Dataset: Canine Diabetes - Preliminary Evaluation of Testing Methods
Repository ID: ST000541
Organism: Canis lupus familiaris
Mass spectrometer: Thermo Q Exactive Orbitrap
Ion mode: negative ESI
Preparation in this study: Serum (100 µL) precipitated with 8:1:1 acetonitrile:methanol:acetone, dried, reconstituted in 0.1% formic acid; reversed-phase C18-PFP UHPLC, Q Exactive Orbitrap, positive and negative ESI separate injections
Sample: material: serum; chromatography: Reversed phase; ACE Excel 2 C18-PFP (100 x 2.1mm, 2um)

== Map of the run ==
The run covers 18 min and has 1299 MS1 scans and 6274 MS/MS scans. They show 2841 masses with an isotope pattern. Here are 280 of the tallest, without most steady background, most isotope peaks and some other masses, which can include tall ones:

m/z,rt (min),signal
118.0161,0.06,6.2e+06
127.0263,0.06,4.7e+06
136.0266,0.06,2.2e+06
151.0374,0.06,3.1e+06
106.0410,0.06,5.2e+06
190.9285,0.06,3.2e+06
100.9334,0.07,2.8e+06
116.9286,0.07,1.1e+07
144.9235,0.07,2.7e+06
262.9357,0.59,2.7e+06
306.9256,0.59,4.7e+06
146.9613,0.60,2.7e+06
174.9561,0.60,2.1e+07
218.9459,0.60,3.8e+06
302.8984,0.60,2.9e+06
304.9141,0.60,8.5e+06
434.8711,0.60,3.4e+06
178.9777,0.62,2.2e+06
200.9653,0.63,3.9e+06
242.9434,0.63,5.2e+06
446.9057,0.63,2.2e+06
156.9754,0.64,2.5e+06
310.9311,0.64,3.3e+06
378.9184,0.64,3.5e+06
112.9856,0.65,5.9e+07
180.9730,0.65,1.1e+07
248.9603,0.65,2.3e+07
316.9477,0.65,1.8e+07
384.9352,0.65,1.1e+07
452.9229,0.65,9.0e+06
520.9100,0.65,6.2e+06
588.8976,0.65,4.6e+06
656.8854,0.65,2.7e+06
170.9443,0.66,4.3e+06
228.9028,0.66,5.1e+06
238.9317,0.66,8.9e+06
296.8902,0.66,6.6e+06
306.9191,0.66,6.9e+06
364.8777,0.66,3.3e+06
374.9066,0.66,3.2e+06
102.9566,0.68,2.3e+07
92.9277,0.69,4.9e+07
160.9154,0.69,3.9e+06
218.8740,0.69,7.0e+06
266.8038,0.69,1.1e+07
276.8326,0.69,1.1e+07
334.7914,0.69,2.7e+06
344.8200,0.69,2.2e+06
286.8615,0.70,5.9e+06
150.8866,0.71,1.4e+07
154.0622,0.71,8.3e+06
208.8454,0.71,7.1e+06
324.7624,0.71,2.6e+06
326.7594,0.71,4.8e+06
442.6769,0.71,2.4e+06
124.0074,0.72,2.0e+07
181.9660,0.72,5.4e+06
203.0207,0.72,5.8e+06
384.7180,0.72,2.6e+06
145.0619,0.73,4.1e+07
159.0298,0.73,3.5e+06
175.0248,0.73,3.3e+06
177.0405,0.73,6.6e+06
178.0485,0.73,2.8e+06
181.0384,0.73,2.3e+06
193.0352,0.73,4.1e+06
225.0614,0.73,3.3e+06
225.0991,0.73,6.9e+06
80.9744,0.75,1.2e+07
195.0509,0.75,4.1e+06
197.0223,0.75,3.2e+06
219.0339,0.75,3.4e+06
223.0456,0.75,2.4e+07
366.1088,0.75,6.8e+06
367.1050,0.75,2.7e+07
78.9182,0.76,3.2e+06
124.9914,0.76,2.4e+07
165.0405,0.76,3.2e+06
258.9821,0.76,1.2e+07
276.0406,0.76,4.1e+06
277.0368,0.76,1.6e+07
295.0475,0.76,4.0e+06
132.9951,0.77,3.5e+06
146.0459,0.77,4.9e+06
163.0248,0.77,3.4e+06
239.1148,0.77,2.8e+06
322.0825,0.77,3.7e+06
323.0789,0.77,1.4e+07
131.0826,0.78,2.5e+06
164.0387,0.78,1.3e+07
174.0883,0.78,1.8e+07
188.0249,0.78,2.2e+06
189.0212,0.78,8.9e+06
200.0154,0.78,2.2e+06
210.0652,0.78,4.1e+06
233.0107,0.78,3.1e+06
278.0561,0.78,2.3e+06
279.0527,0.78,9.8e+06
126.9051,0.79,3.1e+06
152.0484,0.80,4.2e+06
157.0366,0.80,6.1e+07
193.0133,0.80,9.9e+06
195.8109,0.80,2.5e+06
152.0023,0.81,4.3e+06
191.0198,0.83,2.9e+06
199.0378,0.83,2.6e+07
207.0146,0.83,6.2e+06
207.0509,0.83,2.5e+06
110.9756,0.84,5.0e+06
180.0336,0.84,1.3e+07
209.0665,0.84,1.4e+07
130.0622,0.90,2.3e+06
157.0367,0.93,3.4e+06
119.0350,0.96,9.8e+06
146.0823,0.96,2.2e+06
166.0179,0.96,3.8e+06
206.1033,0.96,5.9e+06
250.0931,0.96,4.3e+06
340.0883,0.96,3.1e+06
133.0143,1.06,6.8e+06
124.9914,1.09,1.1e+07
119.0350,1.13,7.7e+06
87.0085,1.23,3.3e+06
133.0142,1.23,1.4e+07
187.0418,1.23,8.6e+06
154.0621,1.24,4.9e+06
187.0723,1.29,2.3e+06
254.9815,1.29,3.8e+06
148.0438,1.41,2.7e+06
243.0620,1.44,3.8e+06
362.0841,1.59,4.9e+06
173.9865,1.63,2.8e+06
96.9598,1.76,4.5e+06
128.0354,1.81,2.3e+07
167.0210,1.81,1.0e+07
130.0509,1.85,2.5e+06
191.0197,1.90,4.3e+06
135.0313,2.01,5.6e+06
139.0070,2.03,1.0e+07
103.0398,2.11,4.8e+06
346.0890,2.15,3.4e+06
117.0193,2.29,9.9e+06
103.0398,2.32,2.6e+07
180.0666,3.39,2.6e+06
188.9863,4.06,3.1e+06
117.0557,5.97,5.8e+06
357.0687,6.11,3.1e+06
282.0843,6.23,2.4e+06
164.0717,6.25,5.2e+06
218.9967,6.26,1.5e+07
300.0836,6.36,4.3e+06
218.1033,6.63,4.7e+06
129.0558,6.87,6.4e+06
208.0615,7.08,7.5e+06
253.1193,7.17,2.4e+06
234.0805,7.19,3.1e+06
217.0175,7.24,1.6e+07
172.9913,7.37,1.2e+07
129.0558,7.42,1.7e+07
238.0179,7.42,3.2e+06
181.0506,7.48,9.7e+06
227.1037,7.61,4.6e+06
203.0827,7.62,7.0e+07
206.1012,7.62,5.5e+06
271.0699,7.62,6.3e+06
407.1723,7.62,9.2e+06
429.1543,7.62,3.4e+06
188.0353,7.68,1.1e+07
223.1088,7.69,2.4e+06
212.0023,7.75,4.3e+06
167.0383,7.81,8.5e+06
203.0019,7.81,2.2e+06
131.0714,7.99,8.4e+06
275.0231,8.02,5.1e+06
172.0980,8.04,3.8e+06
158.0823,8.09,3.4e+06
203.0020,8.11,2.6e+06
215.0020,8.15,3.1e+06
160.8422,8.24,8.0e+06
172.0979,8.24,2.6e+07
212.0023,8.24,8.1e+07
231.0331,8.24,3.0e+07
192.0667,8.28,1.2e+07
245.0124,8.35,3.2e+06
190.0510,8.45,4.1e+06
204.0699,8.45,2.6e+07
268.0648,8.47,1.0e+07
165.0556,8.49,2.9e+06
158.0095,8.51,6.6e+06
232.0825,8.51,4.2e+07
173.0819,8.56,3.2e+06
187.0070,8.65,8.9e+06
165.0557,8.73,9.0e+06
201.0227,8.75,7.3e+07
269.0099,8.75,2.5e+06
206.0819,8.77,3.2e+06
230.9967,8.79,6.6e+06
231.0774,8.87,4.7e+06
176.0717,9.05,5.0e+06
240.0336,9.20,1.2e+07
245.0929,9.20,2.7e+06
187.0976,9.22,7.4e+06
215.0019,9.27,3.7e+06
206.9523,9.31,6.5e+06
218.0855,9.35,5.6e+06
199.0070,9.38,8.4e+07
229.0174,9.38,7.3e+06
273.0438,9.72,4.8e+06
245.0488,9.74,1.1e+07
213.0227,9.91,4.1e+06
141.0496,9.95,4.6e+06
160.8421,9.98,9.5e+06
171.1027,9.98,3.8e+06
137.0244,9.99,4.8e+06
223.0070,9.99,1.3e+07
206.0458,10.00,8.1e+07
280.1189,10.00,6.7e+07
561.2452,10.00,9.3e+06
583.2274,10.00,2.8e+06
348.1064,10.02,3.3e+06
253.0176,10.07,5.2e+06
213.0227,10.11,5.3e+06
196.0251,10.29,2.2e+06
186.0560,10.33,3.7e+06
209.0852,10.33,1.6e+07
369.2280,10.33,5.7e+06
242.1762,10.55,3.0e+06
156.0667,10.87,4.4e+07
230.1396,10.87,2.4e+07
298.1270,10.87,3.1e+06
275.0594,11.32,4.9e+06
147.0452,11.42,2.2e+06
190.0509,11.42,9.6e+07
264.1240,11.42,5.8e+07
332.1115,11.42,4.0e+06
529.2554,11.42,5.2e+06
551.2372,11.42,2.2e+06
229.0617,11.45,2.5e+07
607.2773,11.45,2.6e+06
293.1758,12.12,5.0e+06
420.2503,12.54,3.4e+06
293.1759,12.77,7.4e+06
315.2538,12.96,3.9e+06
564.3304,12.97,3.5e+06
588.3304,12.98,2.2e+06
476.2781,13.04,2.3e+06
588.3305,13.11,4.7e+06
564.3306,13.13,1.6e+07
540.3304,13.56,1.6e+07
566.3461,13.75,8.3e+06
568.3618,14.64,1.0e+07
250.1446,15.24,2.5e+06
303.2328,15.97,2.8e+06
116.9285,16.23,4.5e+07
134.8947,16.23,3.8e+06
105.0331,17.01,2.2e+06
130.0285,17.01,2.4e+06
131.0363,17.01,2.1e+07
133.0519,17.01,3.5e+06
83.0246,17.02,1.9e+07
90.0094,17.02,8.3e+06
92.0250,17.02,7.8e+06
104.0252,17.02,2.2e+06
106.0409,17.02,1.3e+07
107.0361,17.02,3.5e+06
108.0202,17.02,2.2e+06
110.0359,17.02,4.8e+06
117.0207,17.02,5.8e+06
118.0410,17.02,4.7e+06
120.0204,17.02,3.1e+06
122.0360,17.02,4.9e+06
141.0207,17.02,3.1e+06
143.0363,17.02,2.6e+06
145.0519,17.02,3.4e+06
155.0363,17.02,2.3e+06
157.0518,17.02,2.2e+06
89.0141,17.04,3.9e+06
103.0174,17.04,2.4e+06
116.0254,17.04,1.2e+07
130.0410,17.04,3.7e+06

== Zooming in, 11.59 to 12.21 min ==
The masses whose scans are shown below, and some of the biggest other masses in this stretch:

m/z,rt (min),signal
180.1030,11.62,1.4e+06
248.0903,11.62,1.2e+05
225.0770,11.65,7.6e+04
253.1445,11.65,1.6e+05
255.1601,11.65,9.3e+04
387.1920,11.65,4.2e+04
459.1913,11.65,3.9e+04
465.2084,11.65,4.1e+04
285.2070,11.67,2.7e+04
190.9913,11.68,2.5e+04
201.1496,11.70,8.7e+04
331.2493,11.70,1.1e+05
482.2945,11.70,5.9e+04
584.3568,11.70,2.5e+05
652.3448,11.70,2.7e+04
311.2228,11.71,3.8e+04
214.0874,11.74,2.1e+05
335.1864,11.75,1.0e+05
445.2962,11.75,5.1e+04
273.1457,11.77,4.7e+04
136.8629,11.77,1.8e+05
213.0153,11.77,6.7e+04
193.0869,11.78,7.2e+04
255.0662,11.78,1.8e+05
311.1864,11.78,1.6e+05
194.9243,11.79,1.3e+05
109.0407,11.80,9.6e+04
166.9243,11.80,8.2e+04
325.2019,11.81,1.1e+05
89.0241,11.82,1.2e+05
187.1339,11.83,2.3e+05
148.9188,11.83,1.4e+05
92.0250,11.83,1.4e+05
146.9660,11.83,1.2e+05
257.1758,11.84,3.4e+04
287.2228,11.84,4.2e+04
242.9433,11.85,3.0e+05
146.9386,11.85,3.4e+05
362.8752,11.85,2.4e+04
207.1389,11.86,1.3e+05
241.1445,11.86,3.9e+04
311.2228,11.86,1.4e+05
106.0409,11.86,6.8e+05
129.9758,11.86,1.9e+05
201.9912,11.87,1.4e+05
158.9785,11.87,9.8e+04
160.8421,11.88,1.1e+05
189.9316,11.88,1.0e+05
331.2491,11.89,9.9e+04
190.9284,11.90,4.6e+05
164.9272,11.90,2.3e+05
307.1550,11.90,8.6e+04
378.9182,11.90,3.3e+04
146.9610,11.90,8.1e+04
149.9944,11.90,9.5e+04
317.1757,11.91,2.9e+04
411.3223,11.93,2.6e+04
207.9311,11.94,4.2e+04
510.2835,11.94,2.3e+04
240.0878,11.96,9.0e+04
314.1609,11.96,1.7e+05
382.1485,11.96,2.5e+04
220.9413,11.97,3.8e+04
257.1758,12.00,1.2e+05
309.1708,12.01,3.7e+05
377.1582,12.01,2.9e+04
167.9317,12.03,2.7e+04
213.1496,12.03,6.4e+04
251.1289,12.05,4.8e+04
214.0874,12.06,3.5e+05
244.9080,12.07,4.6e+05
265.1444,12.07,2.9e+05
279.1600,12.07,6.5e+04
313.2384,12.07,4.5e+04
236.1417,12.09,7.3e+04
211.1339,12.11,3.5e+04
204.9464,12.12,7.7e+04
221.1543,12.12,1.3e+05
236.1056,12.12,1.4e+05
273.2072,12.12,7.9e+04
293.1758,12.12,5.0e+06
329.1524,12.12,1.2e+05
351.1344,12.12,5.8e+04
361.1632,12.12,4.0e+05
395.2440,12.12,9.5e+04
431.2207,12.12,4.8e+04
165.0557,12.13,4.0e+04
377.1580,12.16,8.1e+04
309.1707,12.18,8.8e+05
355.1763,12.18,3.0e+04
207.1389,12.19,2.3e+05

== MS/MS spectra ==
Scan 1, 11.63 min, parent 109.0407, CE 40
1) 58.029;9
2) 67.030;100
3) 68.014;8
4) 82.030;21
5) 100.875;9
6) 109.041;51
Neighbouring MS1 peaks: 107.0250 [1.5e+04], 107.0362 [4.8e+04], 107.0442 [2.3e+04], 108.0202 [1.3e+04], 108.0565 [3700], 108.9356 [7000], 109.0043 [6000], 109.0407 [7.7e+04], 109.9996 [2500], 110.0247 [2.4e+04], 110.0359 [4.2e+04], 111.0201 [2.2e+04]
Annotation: Ion C5H5N2O-, likely [M-H]- of C5H6N2O; structure open. Confidence 0.98.
Possible structures for C5H6N2O [M-H]- (probability):
  N-[(Z)-2-cyanoethenyl]acetamide, CC(=O)NC=CC#N: 0.31
  N-(1-cyanoethenyl)acetamide, C=C(C#N)NC(C)=O: 0.12
  1-Acetylimidazole, CC(=O)n1ccnc1: 0.04
  other: 0.53
Peak formulas, by exact mass:
  109.041 precursor
  82.030 C4H4NO- loss of HCN
  68.014 C3H2NO- loss of C2H3N
  67.030 C3H3N2- loss of C2H2O

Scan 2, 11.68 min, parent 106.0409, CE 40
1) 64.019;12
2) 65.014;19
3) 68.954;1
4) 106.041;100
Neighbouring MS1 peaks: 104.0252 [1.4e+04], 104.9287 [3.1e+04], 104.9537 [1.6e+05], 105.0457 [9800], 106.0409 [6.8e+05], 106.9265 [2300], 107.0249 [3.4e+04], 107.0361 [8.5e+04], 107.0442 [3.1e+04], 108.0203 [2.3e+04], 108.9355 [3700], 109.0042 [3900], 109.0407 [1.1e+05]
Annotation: Ion C5H4N3-, likely [M-H]- of C5H5N3; structure open. Confidence 0.94.
Peak formulas, by exact mass:
  106.041 precursor
  65.014 C3HN2- loss of C2H3N
  64.019 C4H2N- loss of CH2N2

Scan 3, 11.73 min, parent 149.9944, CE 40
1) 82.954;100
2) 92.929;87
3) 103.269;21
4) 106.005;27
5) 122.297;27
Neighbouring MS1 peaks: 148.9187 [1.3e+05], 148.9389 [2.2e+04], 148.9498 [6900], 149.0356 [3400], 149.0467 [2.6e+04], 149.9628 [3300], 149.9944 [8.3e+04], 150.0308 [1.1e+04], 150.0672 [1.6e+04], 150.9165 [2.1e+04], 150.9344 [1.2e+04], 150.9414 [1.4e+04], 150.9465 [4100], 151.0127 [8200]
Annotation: Likely inorganic or metal-containing ion. Confidence 0.80.

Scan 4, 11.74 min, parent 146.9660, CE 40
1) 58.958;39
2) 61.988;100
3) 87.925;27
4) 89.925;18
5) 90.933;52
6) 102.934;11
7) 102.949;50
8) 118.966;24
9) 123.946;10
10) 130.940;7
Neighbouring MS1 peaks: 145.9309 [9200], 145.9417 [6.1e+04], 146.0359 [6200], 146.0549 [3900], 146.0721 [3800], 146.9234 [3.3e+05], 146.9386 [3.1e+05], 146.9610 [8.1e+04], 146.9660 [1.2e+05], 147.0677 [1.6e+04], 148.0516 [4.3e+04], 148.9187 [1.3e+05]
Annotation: Likely inorganic or metal-containing ion. Confidence 0.80. The spectrum may be mixed.

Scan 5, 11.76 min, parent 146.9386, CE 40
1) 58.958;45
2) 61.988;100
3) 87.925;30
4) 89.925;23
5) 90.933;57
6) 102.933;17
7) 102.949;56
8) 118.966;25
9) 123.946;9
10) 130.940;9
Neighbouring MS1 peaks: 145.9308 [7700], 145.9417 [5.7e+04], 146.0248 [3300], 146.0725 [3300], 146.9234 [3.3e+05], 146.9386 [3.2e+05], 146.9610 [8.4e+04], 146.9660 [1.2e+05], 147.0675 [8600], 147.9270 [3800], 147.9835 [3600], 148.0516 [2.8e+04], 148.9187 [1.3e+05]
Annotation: Likely inorganic or metal-containing ion. Confidence 0.80. The spectrum may be mixed.

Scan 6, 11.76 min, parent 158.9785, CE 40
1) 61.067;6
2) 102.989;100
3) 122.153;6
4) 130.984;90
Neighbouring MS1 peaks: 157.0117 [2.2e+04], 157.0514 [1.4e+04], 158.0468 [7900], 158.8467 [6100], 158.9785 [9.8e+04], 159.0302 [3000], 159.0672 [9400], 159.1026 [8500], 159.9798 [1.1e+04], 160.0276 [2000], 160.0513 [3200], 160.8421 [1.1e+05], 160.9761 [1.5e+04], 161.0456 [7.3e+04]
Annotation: Reads as magnesium adduct ion (MgC3H3O6-). A better scan would help confirm this. Confidence 0.84.

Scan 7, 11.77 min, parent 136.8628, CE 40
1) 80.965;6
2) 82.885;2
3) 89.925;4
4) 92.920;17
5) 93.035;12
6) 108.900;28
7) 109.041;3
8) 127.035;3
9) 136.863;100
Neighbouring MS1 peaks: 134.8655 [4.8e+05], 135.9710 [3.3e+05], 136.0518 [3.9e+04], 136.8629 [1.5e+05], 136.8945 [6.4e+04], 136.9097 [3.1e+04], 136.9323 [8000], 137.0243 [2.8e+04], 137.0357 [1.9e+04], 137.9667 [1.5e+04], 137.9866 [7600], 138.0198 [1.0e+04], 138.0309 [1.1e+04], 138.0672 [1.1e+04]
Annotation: Likely inorganic or metal-containing ion. Confidence 0.80. The spectrum may be mixed.

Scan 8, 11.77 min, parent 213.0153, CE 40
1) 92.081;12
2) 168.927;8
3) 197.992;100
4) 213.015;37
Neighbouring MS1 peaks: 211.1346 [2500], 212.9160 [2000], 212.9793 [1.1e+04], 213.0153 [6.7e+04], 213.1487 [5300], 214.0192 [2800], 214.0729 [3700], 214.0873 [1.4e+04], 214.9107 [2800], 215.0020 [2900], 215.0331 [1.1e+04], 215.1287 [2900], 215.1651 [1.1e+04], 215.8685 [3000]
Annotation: Tentative composition C7H5N2O6-. Confidence 0.68.
Possible structures for C7H6N2O6 [M-H]- (probability):
  2-Methoxy-4,6-dinitrophenol, COc1cc([N+](=O)[O-])cc([N+](=O)[O-])c1O: 0.13
  3,5-dinitroguaiacol, COc1c(O)cc([N+](=O)[O-])cc1[N+](=O)[O-]: 0.05
  2-methoxy-3,4-dinitrophenol, COc1c(O)ccc([N+](=O)[O-])c1[N+](=O)[O-]: 0.05
  other: 0.77

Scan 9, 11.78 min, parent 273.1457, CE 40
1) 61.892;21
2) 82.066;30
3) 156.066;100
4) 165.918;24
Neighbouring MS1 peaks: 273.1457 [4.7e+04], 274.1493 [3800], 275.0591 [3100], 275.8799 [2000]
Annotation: Ion C12H21N2O5-, likely [M-H]- of C12H22N2O5; structure open. Confidence 0.70. Class: Carboxylic acids and derivatives.
Possible structures for C12H22N2O5 [M-H]- (probability):
  CC(C)(C)OC(=O)NC(CCCCNC=O)C(=O)O: 0.14
  other: 0.86
Peak formulas, by exact mass:
  156.066 C7H10NO3-
  82.066 C5H8N-

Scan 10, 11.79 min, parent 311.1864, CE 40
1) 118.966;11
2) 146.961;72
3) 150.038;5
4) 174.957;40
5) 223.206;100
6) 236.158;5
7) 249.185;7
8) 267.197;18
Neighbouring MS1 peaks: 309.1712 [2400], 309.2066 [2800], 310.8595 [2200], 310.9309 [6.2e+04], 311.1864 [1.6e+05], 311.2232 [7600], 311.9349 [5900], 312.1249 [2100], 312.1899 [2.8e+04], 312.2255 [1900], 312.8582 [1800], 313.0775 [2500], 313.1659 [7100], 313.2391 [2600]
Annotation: Ion C17H27O5-, likely [M-H]- of C17H28O5; structure open. Some main peaks are unassigned, so the spectrum may be mixed.

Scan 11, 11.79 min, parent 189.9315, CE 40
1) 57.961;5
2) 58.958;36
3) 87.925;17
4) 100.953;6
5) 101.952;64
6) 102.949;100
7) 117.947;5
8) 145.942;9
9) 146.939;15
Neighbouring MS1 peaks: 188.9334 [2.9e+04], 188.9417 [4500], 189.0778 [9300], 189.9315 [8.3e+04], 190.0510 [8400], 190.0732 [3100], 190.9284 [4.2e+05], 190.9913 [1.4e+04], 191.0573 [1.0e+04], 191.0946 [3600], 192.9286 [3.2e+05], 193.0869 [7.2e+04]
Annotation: Likely inorganic or metal-containing ion. Confidence 0.80.

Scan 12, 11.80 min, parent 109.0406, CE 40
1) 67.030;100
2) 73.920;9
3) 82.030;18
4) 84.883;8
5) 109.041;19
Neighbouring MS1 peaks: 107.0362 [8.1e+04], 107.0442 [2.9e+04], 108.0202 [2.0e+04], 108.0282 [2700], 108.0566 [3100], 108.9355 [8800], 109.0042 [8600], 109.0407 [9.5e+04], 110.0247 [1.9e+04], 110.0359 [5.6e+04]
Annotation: Ion C5H5N2O-, likely [M-H]- of C5H6N2O; structure open. Confidence 0.98.
Possible structures for C5H6N2O [M-H]- (probability):
  1-Acetylimidazole, CC(=O)n1ccnc1: 0.30
  other: 0.70
Peak formulas, by exact mass:
  109.041 precursor
  82.030 C4H4NO- loss of HCN
  67.030 C3H3N2- loss of C2H2O

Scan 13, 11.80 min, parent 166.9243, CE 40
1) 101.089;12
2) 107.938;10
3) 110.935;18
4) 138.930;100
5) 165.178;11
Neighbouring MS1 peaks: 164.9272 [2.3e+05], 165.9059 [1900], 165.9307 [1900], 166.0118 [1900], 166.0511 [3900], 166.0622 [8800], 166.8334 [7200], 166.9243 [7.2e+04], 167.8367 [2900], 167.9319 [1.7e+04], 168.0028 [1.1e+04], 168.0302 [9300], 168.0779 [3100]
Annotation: Likely inorganic or metal-containing ion. Confidence 0.65.

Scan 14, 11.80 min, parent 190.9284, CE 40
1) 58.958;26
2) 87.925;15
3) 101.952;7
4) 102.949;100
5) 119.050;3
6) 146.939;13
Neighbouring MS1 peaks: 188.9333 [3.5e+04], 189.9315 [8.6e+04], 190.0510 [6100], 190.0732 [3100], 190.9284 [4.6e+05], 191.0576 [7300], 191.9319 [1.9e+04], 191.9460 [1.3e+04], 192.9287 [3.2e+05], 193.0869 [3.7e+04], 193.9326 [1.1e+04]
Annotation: Likely inorganic or metal-containing ion. Confidence 0.80.

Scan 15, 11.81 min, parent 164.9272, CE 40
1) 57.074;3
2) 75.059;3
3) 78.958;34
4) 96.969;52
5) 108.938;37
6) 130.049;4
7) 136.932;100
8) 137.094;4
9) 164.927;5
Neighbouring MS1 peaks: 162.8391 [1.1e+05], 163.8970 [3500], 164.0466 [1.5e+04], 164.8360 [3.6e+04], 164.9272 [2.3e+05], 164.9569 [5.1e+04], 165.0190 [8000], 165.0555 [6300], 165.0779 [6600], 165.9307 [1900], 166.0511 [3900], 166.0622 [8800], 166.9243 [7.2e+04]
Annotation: Likely inorganic or metal-containing ion. Confidence 0.80.

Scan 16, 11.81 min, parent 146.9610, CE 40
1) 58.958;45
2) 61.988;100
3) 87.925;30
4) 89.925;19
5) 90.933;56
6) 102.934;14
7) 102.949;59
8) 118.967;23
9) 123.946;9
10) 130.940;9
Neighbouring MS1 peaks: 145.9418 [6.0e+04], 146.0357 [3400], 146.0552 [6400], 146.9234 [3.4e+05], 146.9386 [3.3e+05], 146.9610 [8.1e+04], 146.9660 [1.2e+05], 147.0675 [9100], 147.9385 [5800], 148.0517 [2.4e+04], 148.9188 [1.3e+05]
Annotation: Likely inorganic or metal-containing ion. Confidence 0.80. The spectrum may be mixed.

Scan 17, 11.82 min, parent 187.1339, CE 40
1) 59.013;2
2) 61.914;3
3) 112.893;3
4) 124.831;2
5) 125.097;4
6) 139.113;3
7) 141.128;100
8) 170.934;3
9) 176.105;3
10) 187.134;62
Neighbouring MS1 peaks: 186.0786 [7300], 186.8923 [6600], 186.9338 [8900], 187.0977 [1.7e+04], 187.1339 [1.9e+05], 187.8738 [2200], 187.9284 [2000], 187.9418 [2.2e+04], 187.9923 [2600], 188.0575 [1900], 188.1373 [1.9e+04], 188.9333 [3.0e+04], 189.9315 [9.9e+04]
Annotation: Composition C10H19O3-; not identified further. Confidence 1.00. Class: Fatty Acyls.
Peak formulas, by exact mass:
  187.134 precursor
  141.128 C9H17O- loss of CH2O2
  125.097 C8H13O- loss of C2H6O2

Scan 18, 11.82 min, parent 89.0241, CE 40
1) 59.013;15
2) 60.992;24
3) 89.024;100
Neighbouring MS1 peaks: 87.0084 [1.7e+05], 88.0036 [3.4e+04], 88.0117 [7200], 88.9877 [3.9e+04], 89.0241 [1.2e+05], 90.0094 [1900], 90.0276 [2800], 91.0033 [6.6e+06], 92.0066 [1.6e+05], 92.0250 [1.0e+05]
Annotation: Tentative composition C3H5O3-. Confidence 0.78.
Possible structures for C3H6O3 [M-H]- (probability):
  Methoxyacetic acid, COCC(=O)O: 0.16
  oxetane-2,2-diol, OC1(O)CCO1: 0.07
  3-hydroxypropionic acid, O=C(O)CCO: 0.05
  oxetane-2,3-diol, OC1COC1O: 0.04
  Glyceraldehyde, O=CC(O)CO: 0.04
  other: 0.64
Peak formulas, by exact mass:
  89.024 precursor
  60.992 CHO3- loss of C2H4
  59.013 C2H3O2- loss of CH2O

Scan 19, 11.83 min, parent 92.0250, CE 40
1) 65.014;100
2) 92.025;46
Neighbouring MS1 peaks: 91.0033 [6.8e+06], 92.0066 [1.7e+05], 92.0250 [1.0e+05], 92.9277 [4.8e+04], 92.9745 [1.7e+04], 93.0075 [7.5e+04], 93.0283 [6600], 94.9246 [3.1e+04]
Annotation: Ion C4H2N3-, likely [M-H]- of C4H3N3; structure open. Confidence 0.97.
Peak formulas, by exact mass:
  92.025 precursor
  65.014 C3HN2- loss of HCN

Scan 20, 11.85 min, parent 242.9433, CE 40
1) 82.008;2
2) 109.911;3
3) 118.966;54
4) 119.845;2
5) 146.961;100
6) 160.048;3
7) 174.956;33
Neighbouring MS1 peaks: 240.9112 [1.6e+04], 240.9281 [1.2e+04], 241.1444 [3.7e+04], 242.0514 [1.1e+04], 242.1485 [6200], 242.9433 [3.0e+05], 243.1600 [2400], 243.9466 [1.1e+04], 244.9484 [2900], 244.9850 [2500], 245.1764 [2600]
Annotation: Likely inorganic or metal-containing ion. Confidence 0.80.

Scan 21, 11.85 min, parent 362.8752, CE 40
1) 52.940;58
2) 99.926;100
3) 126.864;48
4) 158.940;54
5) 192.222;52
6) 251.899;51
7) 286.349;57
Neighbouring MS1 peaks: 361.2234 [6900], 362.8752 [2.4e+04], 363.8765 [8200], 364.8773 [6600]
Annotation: Likely inorganic or metal-containing ion. Confidence 0.65.

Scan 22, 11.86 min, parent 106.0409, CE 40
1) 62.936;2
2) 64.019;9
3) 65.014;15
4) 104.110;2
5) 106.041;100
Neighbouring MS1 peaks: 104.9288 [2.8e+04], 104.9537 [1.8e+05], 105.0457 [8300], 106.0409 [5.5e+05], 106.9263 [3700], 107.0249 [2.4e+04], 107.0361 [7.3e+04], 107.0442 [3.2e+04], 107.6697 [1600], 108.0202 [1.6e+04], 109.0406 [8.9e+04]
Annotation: Ion C5H4N3-, likely [M-H]- of C5H5N3; structure open. Confidence 0.95.
Possible structures for C5H5N3 [M-H]- (probability):
  5H-imidazo[1,2-b]pyrazole, c1cn2[nH]ccc2n1: 0.14
  other: 0.86
Peak formulas, by exact mass:
  106.041 precursor
  65.014 C3HN2- loss of C2H3N
  64.019 C4H2N- loss of CH2N2

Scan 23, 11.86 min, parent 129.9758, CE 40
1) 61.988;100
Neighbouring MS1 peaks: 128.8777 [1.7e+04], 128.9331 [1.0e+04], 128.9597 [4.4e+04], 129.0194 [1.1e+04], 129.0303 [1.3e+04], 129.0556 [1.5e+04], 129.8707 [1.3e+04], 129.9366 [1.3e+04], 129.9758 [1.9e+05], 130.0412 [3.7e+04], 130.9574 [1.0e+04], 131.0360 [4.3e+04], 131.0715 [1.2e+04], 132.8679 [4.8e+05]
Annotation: Likely inorganic or metal-containing ion. Confidence 0.65.

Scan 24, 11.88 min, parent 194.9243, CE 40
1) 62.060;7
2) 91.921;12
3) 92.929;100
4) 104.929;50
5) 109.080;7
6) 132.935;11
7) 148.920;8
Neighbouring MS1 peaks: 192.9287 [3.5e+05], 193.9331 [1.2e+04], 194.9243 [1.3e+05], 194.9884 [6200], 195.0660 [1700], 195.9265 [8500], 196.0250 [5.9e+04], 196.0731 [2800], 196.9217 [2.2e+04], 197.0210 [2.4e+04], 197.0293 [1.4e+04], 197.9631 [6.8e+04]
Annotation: Likely inorganic or metal-containing ion. Confidence 0.80.

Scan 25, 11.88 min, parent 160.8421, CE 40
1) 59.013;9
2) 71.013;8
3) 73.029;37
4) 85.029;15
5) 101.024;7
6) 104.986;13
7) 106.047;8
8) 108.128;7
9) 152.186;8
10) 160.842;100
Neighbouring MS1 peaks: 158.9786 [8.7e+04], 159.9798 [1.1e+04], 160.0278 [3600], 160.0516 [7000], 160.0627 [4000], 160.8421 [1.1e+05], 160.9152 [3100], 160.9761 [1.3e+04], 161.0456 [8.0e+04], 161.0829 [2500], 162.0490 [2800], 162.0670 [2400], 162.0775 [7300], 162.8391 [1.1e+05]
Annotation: No confident match or formula.

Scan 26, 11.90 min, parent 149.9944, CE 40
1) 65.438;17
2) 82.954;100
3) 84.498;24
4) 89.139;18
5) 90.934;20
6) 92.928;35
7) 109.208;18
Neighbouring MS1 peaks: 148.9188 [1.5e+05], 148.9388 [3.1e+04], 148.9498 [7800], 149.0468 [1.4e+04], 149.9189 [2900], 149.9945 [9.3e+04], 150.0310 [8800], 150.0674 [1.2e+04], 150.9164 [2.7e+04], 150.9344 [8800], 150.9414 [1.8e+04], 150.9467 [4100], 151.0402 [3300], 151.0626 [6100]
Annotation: Likely inorganic or metal-containing ion. Confidence 0.80.

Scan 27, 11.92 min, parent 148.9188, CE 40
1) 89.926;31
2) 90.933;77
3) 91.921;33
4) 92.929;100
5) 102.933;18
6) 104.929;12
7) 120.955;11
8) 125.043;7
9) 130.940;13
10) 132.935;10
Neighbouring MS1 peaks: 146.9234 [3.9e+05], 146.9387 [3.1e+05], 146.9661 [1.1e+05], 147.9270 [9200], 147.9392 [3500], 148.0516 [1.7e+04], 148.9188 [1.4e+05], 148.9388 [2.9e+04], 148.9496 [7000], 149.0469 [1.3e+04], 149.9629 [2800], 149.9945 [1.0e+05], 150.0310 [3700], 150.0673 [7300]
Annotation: Likely inorganic or metal-containing ion. Confidence 0.80.

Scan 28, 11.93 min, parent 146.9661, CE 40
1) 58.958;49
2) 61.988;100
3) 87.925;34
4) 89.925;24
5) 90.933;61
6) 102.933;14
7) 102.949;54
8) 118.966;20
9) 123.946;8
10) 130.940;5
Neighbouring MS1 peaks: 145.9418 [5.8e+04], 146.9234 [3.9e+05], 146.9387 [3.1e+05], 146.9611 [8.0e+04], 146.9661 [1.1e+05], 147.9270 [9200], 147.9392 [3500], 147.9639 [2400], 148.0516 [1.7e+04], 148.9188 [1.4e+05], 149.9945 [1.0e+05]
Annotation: Likely inorganic or metal-containing ion. Confidence 0.80. The spectrum may be mixed.

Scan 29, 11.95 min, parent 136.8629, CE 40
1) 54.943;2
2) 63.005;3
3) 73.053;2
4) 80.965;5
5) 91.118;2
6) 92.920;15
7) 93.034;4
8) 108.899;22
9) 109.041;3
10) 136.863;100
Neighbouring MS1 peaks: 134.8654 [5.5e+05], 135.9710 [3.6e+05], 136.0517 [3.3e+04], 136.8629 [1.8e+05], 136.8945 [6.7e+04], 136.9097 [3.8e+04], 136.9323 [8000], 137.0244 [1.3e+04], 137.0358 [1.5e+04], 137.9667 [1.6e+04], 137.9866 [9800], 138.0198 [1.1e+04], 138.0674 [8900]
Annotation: Likely inorganic or metal-containing ion. Confidence 0.80.

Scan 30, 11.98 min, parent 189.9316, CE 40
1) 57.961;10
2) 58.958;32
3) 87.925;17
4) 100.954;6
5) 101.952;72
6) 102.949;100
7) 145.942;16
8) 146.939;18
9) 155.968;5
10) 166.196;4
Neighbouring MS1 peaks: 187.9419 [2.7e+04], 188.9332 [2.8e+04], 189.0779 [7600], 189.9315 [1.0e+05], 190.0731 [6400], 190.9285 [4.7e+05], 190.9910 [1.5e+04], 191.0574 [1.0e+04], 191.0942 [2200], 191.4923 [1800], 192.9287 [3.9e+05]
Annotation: Likely inorganic or metal-containing ion. Confidence 0.80.

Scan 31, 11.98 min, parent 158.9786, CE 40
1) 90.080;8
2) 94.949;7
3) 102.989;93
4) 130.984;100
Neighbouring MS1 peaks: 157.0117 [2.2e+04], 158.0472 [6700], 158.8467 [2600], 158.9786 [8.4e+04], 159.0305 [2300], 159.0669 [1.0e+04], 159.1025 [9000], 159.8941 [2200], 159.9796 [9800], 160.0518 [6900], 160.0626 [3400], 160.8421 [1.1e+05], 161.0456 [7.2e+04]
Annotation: Reads as magnesium adduct ion (MgC3H3O6-). A better scan would help confirm this. Confidence 0.84.

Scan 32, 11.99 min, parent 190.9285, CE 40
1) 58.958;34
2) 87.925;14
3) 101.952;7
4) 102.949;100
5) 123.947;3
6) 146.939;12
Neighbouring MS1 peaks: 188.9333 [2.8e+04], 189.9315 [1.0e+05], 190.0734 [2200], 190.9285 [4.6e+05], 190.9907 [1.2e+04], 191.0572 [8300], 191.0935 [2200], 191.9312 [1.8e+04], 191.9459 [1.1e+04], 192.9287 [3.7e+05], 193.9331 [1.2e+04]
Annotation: Likely inorganic or metal-containing ion. Confidence 0.80.

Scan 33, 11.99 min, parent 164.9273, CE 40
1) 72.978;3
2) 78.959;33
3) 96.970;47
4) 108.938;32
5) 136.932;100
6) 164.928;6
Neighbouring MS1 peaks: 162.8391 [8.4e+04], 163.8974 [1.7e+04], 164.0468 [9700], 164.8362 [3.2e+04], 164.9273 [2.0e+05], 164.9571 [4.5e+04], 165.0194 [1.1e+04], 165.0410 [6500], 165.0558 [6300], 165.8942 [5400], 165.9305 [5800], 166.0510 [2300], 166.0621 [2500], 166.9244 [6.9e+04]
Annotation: Likely inorganic or metal-containing ion. Confidence 0.80.

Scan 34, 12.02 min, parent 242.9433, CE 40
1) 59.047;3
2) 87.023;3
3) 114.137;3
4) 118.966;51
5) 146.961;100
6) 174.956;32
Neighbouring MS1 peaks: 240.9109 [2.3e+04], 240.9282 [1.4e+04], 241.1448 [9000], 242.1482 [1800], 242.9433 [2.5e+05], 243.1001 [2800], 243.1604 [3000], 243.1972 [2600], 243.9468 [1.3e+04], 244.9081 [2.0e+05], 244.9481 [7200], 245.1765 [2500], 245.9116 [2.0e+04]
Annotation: Likely inorganic or metal-containing ion. Confidence 0.80.

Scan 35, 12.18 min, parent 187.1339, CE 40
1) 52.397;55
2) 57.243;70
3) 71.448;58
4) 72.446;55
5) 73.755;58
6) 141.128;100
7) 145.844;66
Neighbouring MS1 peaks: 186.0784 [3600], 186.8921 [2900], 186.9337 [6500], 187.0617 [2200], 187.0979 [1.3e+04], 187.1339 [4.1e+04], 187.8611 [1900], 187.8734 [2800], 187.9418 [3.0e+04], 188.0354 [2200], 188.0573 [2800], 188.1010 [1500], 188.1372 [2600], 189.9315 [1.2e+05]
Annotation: Composition C10H19O3-; not identified further. A better scan would help confirm this. Some main peaks are unassigned, so the spectrum may be mixed.

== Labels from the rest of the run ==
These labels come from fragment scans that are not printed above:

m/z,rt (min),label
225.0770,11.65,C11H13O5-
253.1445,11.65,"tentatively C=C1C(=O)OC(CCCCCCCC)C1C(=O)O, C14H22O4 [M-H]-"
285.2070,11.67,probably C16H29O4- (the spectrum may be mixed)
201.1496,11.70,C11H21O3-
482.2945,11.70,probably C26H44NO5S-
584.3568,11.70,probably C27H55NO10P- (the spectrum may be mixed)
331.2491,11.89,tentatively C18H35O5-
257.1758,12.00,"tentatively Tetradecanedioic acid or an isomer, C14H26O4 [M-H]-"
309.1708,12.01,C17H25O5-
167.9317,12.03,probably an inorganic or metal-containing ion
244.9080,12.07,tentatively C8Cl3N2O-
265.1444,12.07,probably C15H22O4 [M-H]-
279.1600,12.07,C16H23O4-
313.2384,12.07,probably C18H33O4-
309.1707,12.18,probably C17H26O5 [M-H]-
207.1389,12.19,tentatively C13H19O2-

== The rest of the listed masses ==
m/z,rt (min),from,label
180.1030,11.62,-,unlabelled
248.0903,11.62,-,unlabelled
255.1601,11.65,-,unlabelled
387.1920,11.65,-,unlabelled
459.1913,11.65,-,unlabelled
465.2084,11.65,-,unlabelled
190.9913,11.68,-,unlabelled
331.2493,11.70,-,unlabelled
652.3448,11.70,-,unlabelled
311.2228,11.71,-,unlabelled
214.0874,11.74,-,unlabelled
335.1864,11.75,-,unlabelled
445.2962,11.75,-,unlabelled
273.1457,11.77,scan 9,probably C12H22N2O5 [M-H]-
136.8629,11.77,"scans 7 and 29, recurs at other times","probably an inorganic or metal-containing ion (perhaps background, or a peak's tail)"
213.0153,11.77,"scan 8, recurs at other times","tentatively C7H5N2O6- (perhaps background, or a peak's tail)"
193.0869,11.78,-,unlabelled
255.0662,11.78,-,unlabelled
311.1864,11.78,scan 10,probably C17H28O5 [M-H]- (the spectrum may be mixed)
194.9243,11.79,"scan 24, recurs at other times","probably an inorganic or metal-containing ion (perhaps background, or a peak's tail)"
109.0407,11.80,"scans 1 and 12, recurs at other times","probably C5H6N2O [M-H]- (perhaps background, or a peak's tail)"
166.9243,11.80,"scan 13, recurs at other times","probably an inorganic or metal-containing ion (perhaps background, or a peak's tail)"
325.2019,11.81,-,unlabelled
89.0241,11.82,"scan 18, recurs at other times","tentatively C3H5O3- (perhaps background, or a peak's tail)"
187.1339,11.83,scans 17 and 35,C10H19O3-
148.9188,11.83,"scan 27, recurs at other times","probably an inorganic or metal-containing ion (perhaps background, or a peak's tail)"
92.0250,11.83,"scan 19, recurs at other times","probably C4H3N3 [M-H]- (perhaps background, or a peak's tail)"
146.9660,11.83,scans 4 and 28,probably an inorganic or metal-containing ion
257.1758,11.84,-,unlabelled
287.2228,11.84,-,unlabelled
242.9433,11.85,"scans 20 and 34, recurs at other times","probably an inorganic or metal-containing ion (perhaps background, or a peak's tail)"
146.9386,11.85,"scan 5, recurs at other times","probably an inorganic or metal-containing ion (perhaps background, or a peak's tail)"
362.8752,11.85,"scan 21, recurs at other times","probably an inorganic or metal-containing ion (perhaps background, or a peak's tail)"
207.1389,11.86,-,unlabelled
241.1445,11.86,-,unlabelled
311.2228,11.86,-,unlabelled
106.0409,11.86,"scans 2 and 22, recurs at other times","probably C5H5N3 [M-H]- (perhaps background, or a peak's tail)"
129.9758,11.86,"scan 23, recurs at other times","probably an inorganic or metal-containing ion (perhaps background, or a peak's tail)"
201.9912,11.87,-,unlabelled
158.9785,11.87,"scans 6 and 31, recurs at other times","probably a magnesium adduct ion (perhaps background, or a peak's tail)"
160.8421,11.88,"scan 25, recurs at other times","unlabelled (perhaps background, or a peak's tail)"
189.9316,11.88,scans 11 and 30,probably an inorganic or metal-containing ion
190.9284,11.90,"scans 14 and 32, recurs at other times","probably an inorganic or metal-containing ion (perhaps background, or a peak's tail)"
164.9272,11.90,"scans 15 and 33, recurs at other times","probably an inorganic or metal-containing ion (perhaps background, or a peak's tail)"
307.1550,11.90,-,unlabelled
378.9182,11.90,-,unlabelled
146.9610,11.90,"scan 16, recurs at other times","probably an inorganic or metal-containing ion (perhaps background, or a peak's tail)"
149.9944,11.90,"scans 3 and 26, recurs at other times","probably an inorganic or metal-containing ion (perhaps background, or a peak's tail)"
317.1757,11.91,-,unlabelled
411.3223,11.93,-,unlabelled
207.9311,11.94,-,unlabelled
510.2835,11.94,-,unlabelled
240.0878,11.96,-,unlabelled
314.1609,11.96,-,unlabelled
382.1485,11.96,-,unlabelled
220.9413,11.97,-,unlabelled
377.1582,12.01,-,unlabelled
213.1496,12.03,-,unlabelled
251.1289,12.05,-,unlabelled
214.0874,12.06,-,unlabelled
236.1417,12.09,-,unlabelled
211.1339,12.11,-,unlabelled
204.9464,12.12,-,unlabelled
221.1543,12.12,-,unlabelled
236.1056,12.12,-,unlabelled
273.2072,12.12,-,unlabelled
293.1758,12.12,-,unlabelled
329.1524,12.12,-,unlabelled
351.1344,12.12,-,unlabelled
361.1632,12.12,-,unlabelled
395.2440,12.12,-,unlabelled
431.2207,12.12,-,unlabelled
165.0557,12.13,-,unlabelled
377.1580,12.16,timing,probably [M-H+HCOONa]- of the molecule that gives 309.1707 (C17H26O5)
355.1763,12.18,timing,probably [M+HCOO]- of the molecule that gives 309.1707 (C17H26O5)

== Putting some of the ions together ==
- At 12.18 min, 3 masses probably come from one molecule, C17H26O5: 309.1707 [M-H]-, 355.1763 [M+HCOO]- and 377.1580 [M-H+HCOONa]-.